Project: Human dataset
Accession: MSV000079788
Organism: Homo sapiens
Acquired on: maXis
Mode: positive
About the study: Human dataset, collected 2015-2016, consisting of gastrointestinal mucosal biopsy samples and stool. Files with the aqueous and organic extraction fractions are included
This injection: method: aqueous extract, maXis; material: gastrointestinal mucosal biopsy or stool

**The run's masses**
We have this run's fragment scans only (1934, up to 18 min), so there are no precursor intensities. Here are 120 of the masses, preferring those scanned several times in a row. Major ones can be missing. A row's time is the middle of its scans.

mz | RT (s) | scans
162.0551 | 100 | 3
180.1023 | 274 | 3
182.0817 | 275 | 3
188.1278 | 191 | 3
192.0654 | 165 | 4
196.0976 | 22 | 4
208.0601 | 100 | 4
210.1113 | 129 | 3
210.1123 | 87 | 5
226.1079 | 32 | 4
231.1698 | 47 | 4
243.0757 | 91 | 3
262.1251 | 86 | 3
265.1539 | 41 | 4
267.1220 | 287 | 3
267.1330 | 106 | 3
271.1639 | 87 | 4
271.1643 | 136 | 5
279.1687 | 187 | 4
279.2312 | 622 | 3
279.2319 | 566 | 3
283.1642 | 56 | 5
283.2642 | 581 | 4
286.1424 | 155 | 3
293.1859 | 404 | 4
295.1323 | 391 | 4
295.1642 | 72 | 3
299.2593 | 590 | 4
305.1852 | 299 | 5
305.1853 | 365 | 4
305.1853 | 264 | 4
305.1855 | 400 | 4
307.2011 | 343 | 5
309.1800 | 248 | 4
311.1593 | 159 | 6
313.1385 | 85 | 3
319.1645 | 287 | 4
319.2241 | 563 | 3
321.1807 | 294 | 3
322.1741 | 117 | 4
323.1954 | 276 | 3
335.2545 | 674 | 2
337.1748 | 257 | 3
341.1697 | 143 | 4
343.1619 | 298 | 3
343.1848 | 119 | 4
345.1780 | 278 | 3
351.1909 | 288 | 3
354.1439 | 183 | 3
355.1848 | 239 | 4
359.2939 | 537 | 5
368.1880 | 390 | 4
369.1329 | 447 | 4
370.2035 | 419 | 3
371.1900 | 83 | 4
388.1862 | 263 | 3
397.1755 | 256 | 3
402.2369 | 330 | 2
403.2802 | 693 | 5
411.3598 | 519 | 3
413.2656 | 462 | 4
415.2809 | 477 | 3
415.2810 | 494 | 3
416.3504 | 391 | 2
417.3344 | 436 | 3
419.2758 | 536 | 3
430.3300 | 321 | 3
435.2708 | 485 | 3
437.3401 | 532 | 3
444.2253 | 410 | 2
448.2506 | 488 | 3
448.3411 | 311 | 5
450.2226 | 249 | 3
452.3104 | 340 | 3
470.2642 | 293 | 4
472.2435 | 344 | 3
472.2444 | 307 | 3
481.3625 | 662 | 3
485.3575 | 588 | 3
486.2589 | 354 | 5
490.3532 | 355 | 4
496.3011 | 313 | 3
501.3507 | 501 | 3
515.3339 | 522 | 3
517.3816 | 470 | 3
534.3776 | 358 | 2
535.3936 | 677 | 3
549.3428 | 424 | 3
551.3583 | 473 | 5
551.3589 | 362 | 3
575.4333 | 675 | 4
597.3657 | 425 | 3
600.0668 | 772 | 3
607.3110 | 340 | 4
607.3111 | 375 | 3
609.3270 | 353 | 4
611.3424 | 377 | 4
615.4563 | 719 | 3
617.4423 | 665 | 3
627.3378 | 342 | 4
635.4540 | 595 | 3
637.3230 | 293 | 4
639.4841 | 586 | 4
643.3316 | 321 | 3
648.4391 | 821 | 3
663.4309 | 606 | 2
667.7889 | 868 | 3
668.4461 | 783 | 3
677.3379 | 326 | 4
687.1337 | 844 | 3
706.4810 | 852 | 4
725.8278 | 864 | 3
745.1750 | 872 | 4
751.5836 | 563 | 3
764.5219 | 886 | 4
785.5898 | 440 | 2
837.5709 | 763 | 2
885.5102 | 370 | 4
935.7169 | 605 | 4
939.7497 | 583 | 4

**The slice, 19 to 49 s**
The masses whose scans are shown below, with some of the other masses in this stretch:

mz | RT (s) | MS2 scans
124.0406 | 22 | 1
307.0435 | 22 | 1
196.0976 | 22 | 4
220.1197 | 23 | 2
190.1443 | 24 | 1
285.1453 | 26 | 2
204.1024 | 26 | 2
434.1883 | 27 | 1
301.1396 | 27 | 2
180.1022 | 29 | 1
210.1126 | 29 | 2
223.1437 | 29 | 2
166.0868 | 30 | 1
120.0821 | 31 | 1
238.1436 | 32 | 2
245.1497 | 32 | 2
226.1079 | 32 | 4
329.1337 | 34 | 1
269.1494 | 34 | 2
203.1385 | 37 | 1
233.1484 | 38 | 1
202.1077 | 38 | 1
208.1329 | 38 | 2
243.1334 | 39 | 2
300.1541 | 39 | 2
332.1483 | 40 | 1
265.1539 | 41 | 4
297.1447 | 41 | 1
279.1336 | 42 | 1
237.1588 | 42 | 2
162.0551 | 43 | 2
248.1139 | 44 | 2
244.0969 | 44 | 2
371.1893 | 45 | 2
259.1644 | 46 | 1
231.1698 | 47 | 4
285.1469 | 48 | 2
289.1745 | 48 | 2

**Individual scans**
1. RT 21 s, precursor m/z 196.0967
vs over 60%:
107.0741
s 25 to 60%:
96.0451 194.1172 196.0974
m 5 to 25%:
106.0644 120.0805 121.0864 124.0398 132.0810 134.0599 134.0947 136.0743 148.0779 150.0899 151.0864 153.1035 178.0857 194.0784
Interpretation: Likely formula C10H13NO3 ([M+H]+, ion C10H14NO3+).

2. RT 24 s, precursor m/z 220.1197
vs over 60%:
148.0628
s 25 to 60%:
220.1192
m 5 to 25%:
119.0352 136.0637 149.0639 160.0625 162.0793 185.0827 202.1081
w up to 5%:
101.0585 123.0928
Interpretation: Tentatively Zeatin, CC(=CCNc1nc[nH]c2ncnc1-2)CO (C10H13N5O, [M+H]+). Confidence 0.55.
Fragment ions: 119.0352 C5H3N4+ (loss of C5H11NO); 123.0928 C7H11N2+ (loss of C3H3N3O); 136.0637 C7H8N2O+•; 148.0628 C6H6N5+ (loss of C4H8O); 160.0625 C7H6N5+ (loss of C3H8O); 185.0827 C10H9N4+ (loss of H2O + NH3); 202.1081 C10H12N5+ (loss of H2O)
Structure candidates for C10H13N5O [M+H]+, most likely first: 0.55 Zeatin, CC(=CCNc1nc[nH]c2ncnc1-2)CO; 0.09 3-ethyl-1-(7H-purin-6-yl)azetidin-3-ol, CCC1(O)CN(c2ncnc3nc[nH]c23)C1; 0.36 other

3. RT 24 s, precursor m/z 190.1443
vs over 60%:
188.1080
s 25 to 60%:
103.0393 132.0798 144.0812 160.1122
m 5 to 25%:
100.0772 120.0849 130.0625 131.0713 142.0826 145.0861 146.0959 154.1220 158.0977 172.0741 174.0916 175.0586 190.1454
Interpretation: Best ion formula, uncertain: C9H20NO3+. A better scan would help confirm this. Much of the strong signal is not assigned to this ion.

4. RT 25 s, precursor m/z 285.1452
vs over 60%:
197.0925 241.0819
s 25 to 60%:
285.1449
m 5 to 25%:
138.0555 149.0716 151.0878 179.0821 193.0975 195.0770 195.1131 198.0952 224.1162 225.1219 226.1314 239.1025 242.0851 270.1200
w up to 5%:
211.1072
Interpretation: Tentative: Palythene (C13H20N2O5, [M+H]+), CC=CNC1=C(OC)C(=NCC(=O)O)CC(O)(CO)C1, or a close isomer. The spectrum does not separate it from CCC=NC1=C(OC)C(=NCC(=O)O)CC(O)(CO)C1.
Fragment ions: 138.0555 C7H8NO2+ (loss of C6H13NO3); 179.0821 C9H11N2O2+ (loss of C4H10O3); 195.1131 C10H15N2O2+ (loss of C3H6O3); 197.0925 C9H13N2O3+ (loss of C4H8O2); 226.1314 C11H18N2O3+•; 239.1025 C11H15N2O4+ (loss of C2H6O); 241.0819 C10H13N2O5+ (loss of C3H8); 270.1200 C12H18N2O5+•; 285.1449 C13H21N2O5+ precursor

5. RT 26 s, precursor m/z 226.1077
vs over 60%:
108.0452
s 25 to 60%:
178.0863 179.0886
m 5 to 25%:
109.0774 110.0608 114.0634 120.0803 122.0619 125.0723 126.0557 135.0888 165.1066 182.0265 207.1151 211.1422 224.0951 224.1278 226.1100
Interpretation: Best ion formula, uncertain: C11H16NO4+. Confidence 0.59.
Fragment ions: 108.0452 C6H6NO+ (loss of C5H10O3); 110.0608 C6H8NO+ (loss of C5H8O3); 120.0803 C8H10N+ (loss of C3H6O4); 126.0557 C6H8NO2+ (loss of C5H8O2); 178.0863 C10H12NO2+ (loss of CH4O2); 226.1100 C11H16NO4+ precursor
Structure candidates for C11H15NO4 [M+H]+, most likely first: 0.20 N-[4-(2,3-dihydroxypropoxy)phenyl]acetamide, CC(=O)Nc1ccc(OCC(O)CO)cc1; 0.80 other

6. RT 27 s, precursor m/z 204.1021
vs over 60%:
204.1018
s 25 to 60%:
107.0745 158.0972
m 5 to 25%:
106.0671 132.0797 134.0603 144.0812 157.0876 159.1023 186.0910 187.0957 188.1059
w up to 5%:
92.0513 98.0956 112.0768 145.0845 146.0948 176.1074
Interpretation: The ion is C12H14NO2+. Confidence 0.99.
Fragment ions: 112.0768 C6H10NO+ (loss of C6H4O); 132.0797 C9H10N+ (loss of C3H4O2); 134.0603 C8H8NO+ (loss of C4H6O); 144.0812 C10H10N+ (loss of C2H4O2); 157.0876 C11H11N+•; 158.0972 C11H12N+ (loss of CH2O2); 176.1074 C11H14NO+ (loss of CO); 186.0910 C12H12NO+ (loss of H2O); 204.1018 C12H14NO2+ precursor
Structure candidates for C12H13NO2 [M+H]+, most likely first: 0.11 Cc1ccc(Cc2ccc(CO)o2)cn1 (in silico); 0.89 other

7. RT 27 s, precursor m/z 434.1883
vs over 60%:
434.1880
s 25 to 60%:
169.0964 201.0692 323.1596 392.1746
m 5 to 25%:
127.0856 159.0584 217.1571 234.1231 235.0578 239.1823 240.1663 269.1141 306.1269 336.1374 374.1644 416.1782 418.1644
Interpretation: Tentatively Brexpiprazole, O=c1ccc2ccc(OCCCCN3CCN(c4cccc5sccc45)CC3)cc2[nH]1 (C25H27N3O2S, [M+H]+). Confidence 0.58.
Fragment ions: 127.0856 C6H11N2O+; 159.0584 C6H11N2OS+; 169.0964 C8H13N2O2+; 234.1231 C12H16N3O2+; 235.0578 C16H11S+ (loss of C9H17N3O2); 269.1141 C15H15N3O2+•; 323.1596 C20H23N2S+ (loss of C5H5NO2); 336.1374 C24H18NO+; 416.1782 C25H26N3OS+ (loss of H2O); 434.1880 C25H28N3O2S+ precursor
Structure candidates for C25H27N3O2S [M+H]+, most likely first: 0.58 Brexpiprazole, O=c1ccc2ccc(OCCCCN3CCN(c4cccc5sccc45)CC3)cc2[nH]1; 0.42 other

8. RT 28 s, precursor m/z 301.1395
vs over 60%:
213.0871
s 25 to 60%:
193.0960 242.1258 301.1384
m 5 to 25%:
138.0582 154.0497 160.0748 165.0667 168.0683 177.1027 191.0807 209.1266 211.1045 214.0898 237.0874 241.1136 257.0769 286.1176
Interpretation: Likely formula C13H20N2O6 ([M+H]+, ion C13H21N2O6+). Confidence 0.91.
Fragment ions: 154.0497 C7H8NO3+ (loss of C6H13NO3); 160.0748 C10H10NO+; 165.0667 C8H9N2O2+ (loss of C5H12O4); 177.1027 C10H13N2O+ (loss of C3H8O5); 191.0807 C10H11N2O2+; 193.0960 C10H13N2O2+ (loss of C3H8O4); 213.0871 C9H13N2O4+ (loss of C4H8O2); 237.0874 C11H13N2O4+; 242.1258 C11H18N2O4+•; 257.0769 C10H13N2O6+ (loss of C3H8); 301.1384 C13H21N2O6+ precursor
Structure candidates for C13H20N2O6 [M+H]+, most likely first: 0.08 COC1=C(NC=CCO)CC(O)(CO)CC1=NCC(=O)O (in silico); 0.03 CC=CNC1=C(OC)C(=NCC(=O)O)C(O)C(O)(CO)C1 (in silico); 0.89 other

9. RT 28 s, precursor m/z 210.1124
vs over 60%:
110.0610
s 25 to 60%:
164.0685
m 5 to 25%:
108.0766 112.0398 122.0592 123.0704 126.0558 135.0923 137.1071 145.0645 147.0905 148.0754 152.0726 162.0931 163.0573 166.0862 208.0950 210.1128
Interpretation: Likely formula C11H15NO3 ([M+H]+, ion C11H16NO3+).

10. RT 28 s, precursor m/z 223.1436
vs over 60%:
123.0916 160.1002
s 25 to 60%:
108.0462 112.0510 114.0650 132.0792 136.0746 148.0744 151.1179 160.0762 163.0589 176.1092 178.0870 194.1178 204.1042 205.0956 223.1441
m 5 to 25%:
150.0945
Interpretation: Best ion formula, uncertain: C12H19N2O2+.

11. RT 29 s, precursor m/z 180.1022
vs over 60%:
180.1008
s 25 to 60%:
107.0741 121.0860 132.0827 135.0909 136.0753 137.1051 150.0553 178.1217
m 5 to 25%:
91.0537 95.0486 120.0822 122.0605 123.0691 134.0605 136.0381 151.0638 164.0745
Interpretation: The ion is C10H14NO2+. A better scan would help confirm this.

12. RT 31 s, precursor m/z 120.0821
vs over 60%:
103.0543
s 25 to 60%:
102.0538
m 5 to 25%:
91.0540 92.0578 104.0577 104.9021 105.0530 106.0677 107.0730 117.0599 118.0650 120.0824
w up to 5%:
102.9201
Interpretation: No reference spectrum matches. No formula scored well. By mass alone: 118.0650 C8H8N+, 103.0543 C8H7+, 91.0540 C7H7+.

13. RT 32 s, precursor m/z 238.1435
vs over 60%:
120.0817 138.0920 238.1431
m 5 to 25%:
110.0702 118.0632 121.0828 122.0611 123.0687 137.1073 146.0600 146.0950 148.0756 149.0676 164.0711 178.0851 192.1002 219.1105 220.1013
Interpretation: Likely formula C13H19NO3 ([M+H]+, ion C13H20NO3+). Confidence 0.80.
Fragment ions: 120.0817 C8H10N+ (loss of C5H10O3); 122.0611 C7H8NO+ (loss of C6H12O2); 138.0920 C8H12NO+ (loss of C5H8O2); 148.0756 C9H10NO+ (loss of C4H10O2); 164.0711 C9H10NO2+ (loss of C4H10O); 178.0851 C10H12NO2+ (loss of C3H8O); 238.1431 C13H20NO3+ precursor
Structure candidates, most likely first: 0.14 3-tigloyloxy-6-(2'-hydroxy)-tropane, CC=C(C)C(=O)OC1CC2C(O)C(O)C(C1)N2C as [M+H-H2O]+; 0.03 CC=C(C)C(=O)OCC1=CCN2CCC(O)C12 as [M+H]+; 0.03 CC=C(C)C(=O)OCC1=CCC2CCC(O)N12 as [M+H]+; 0.80 other

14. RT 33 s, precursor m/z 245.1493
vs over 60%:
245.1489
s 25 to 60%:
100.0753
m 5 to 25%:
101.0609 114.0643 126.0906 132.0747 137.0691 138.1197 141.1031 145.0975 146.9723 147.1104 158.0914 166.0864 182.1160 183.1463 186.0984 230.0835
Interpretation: Best ion formula, uncertain: C11H21N2O4+.

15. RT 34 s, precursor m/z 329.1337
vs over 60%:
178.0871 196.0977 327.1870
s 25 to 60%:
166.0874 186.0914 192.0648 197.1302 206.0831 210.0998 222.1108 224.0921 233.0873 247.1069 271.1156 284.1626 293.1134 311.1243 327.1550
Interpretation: Best ion formula, uncertain: C14H21N2O7+. Confidence 0.81.
Fragment ions: 166.0874 C9H12NO2+ (loss of C5H9NO5); 178.0871 C10H12NO2+ (loss of C4H9NO5); 186.0914 C12H12NO+; 192.0648 C10H10NO3+ (loss of C4H11NO4); 196.0977 C10H14NO3+ (loss of C4H7NO4); 210.0998 C10H14N2O3+•; 224.0921 C11H14NO4+ (loss of C3H7NO3); 247.1069 C13H15N2O3+; 271.1156 C13H19O6+ (loss of CH2N2O); 293.1134 C14H17N2O5+ (loss of 2 H2O); 311.1243 C14H19N2O6+ (loss of H2O)

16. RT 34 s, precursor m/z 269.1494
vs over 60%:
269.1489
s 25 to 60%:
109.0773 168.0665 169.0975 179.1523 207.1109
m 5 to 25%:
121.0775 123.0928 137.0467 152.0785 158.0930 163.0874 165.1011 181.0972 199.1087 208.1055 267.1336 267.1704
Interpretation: Likely formula C13H20N2O4 ([M+H]+, ion C13H21N2O4+). A better scan would help confirm this. Confidence 0.74.
Fragment ions: 123.0928 C7H11N2+ (loss of C6H10O4); 137.0467 C7H7NO2+•; 163.0874 C9H11N2O+ (loss of C4H10O3); 165.1011 C9H13N2O+ (loss of C4H8O3); 168.0665 C8H10NO3+ (loss of C5H11NO); 169.0975 C8H13N2O2+ (loss of C5H8O2); 181.0972 C9H13N2O2+ (loss of C4H8O2); 199.1087 C9H15N2O3+ (loss of C4H6O); 269.1489 C13H21N2O4+ precursor

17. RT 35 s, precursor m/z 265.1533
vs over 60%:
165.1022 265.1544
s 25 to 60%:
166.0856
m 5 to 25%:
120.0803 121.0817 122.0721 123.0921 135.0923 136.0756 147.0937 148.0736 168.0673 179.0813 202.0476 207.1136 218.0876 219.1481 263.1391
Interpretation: Best ion formula, uncertain: C14H21N2O3+. Confidence 0.60.
Fragment ions: 120.0803 C8H10N+ (loss of C6H11NO3); 122.0721 C8H10O+•; 123.0921 C7H11N2+ (loss of C7H10O3); 135.0923 C8H11N2+ (loss of C6H10O3); 136.0756 C8H10NO+ (loss of C6H11NO2); 165.1022 C9H13N2O+ (loss of C5H8O2); 166.0856 C9H12NO2+ (loss of C5H9NO); 168.0673 C11H8N2+•; 179.0813 C9H11N2O2+ (loss of C5H10O); 207.1136 C11H15N2O2+ (loss of C3H6O); 219.1481 C13H19N2O+ (loss of CH2O2); 265.1544 C14H21N2O3+ precursor

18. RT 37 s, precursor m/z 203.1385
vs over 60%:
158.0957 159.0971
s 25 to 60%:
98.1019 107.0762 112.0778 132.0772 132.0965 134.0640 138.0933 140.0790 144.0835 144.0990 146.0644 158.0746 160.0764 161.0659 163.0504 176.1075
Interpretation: Best ion formula, uncertain: C9H19N2O3+. A better scan would help confirm this. Much of the strong signal is not assigned to this ion.

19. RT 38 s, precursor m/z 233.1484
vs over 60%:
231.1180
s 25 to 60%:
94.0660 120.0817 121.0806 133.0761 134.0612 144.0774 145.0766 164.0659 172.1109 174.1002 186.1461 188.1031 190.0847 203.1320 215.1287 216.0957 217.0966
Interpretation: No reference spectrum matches. No formula scored well.

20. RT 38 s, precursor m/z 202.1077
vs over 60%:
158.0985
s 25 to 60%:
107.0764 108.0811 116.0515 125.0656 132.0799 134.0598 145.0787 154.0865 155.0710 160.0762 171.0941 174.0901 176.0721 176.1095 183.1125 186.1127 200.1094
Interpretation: Best ion formula, uncertain: C10H12N5+. Another ion of the same compound would help confirm this. Much of the strong signal is not assigned to this ion.

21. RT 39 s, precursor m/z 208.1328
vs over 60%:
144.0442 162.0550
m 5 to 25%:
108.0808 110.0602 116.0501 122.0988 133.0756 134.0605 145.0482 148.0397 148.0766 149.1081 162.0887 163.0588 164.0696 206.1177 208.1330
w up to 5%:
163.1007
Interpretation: The ion is C12H18NO2+. Much of the strong signal is not assigned to this ion.

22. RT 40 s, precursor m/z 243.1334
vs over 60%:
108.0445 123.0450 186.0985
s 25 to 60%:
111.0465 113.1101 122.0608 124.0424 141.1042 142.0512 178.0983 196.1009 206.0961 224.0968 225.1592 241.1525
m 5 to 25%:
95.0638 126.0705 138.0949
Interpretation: Best ion formula, uncertain: C11H19N2O4+.

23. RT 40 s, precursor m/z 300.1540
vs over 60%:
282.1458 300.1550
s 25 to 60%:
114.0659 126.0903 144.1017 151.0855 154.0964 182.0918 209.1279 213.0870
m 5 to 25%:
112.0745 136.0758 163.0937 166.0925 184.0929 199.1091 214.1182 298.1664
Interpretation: Ion C13H22N3O5+; neutral C13H21N3O5, RDBE 5; structure open.
Fragment ions: 112.0745 C6H10NO+ (loss of C7H12N2O4); 114.0659 C4H8N3O+ (loss of C9H14O4); 126.0903 C7H12NO+ (loss of C6H10N2O4); 136.0758 C8H10NO+ (loss of C5H12N2O4); 144.1017 C7H14NO2+ (loss of C6H8N2O3); 151.0855 C8H11N2O+ (loss of C5H11NO4); 154.0964 C7H12N3O+ (loss of C6H10O4); 182.0918 C8H12N3O2+ (loss of C5H10O3); 184.0929 C4H14N3O5+ (loss of C9H8); 199.1091 C9H15N2O3+ (loss of C4H7NO2); 209.1279 C11H17N2O2+ (loss of C2H5NO3); 213.0870 C9H13N2O4+ (loss of C4H9NO); 214.1182 C9H16N3O3+ (loss of C4H6O2); 282.1458 C13H20N3O4+ (loss of H2O); 300.1550 C13H22N3O5+ precursor

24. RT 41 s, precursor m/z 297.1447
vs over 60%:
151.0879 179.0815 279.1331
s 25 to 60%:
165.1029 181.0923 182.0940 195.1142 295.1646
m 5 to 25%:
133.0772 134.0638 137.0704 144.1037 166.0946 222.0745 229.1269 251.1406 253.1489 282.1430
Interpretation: Best ion formula, uncertain: C14H21N2O5+. Confidence 0.59.
Fragment ions: 133.0772 C8H9N2+ (loss of C6H12O5); 137.0704 C7H9N2O+ (loss of C7H12O4); 165.1029 C9H13N2O+ (loss of C5H8O4); 179.0815 C9H11N2O2+ (loss of C5H10O3); 182.0940 C10H14O3+•; 195.1142 C10H15N2O2+ (loss of C4H6O3); 222.0745 C11H12NO4+ (loss of C3H9NO); 251.1406 C13H19N2O3+ (loss of CH2O2); 279.1331 C14H19N2O4+ (loss of H2O)

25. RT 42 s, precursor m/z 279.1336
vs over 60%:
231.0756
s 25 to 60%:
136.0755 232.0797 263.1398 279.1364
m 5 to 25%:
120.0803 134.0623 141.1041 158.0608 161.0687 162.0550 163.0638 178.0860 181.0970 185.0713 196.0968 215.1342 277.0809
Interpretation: Best ion formula, uncertain: C14H19N2O4+. The call may need more than this one scan. Confidence 0.63.
Fragment ions: 120.0803 C8H10N+ (loss of C6H9NO4); 136.0755 C8H10NO+ (loss of C6H9NO3); 158.0608 C10H8NO+ (loss of C4H11NO3); 162.0550 C9H8NO2+ (loss of C5H11NO2); 163.0638 C9H9NO2+•; 178.0860 C10H12NO2+ (loss of C4H7NO2); 181.0970 C9H13N2O2+ (loss of C5H6O2); 185.0713 C11H9N2O+; 196.0968 C10H14NO3+ (loss of C4H5NO); 231.0756 C12H11N2O3+; 279.1364 C14H19N2O4+ precursor

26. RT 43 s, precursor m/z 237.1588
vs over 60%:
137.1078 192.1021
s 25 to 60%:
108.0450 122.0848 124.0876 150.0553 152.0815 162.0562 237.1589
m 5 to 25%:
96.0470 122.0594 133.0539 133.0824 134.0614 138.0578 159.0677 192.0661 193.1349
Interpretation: Best ion formula, uncertain: C13H21N2O2+. Confidence 0.57.
Fragment ions: 108.0450 C6H6NO+ (loss of C7H15NO); 122.0594 C7H8NO+ (loss of C6H13NO); 122.0848 C7H10N2+•; 137.1078 C8H13N2+ (loss of C5H8O2); 150.0553 C8H8NO2+ (loss of C5H13N); 159.0677 C10H9NO+•; 192.1021 C11H14NO2+ (loss of C2H7N); 193.1349 C11H17N2O+ (loss of C2H4O); 237.1589 C13H21N2O2+ precursor

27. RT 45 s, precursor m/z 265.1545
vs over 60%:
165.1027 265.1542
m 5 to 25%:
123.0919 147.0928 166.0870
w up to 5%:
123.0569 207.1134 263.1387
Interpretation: Likely formula C14H20N2O3 ([M+H]+, ion C14H21N2O3+). Confidence 0.77.
Fragment ions: 123.0919 C7H11N2+ (loss of C7H10O3); 147.0928 C9H11N2+ (loss of C5H10O3); 165.1027 C9H13N2O+ (loss of C5H8O2); 166.0870 C9H12NO2+ (loss of C5H9NO); 207.1134 C11H15N2O2+ (loss of C3H6O); 265.1542 C14H21N2O3+ precursor

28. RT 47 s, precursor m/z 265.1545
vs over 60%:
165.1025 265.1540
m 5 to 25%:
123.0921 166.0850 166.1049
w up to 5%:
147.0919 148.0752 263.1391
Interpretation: Likely formula C14H20N2O3 ([M+H]+, ion C14H21N2O3+). A better scan would help confirm this. Confidence 0.71.
Fragment ions: 123.0921 C7H11N2+ (loss of C7H10O3); 147.0919 C9H11N2+ (loss of C5H10O3); 148.0752 C9H10NO+ (loss of C5H11NO2); 165.1025 C9H13N2O+ (loss of C5H8O2); 166.0850 C9H12NO2+ (loss of C5H9NO); 265.1540 C14H21N2O3+ precursor

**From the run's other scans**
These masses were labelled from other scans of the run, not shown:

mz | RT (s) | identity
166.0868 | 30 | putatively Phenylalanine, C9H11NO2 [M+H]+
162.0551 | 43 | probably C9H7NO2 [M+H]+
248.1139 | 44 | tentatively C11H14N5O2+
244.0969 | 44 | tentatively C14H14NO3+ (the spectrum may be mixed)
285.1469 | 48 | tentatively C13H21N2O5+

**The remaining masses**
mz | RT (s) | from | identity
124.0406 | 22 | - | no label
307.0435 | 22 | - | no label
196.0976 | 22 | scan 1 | probably C10H13NO3 [M+H]+
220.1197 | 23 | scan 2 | tentatively Zeatin, C10H13N5O [M+H]+
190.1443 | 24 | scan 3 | tentatively C9H20NO3+ (the spectrum may be mixed)
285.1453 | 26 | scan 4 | tentatively Palythene or an isomer, C13H20N2O5 [M+H]+
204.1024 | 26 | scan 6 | C12H14NO2+
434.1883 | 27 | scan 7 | tentatively Brexpiprazole, C25H27N3O2S [M+H]+
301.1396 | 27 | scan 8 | probably C13H20N2O6 [M+H]+
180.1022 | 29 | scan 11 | probably C10H14NO2+
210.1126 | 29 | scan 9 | probably C11H15NO3 [M+H]+
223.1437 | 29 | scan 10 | tentatively C12H19N2O2+
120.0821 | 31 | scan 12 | no label
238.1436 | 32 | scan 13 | probably C13H19NO3 [M+H]+
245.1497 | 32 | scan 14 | tentatively C11H21N2O4+
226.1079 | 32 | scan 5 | tentatively C11H16NO4+
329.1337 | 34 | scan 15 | tentatively C14H21N2O7+
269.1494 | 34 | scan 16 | probably C13H20N2O4 [M+H]+
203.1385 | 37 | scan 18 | tentatively C9H19N2O3+ (the spectrum may be mixed)
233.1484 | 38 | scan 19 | no label
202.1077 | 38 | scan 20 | tentatively C10H12N5+ (the spectrum may be mixed)
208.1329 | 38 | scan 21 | probably C12H18NO2+ (the spectrum may be mixed)
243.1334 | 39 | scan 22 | tentatively C11H19N2O4+
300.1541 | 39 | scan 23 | C13H22N3O5+
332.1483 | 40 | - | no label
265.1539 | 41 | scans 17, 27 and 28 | probably C14H20N2O3 [M+H]+
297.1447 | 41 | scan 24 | tentatively C14H21N2O5+
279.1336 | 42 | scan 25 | tentatively C14H19N2O4+
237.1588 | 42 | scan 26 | tentatively C13H21N2O2+
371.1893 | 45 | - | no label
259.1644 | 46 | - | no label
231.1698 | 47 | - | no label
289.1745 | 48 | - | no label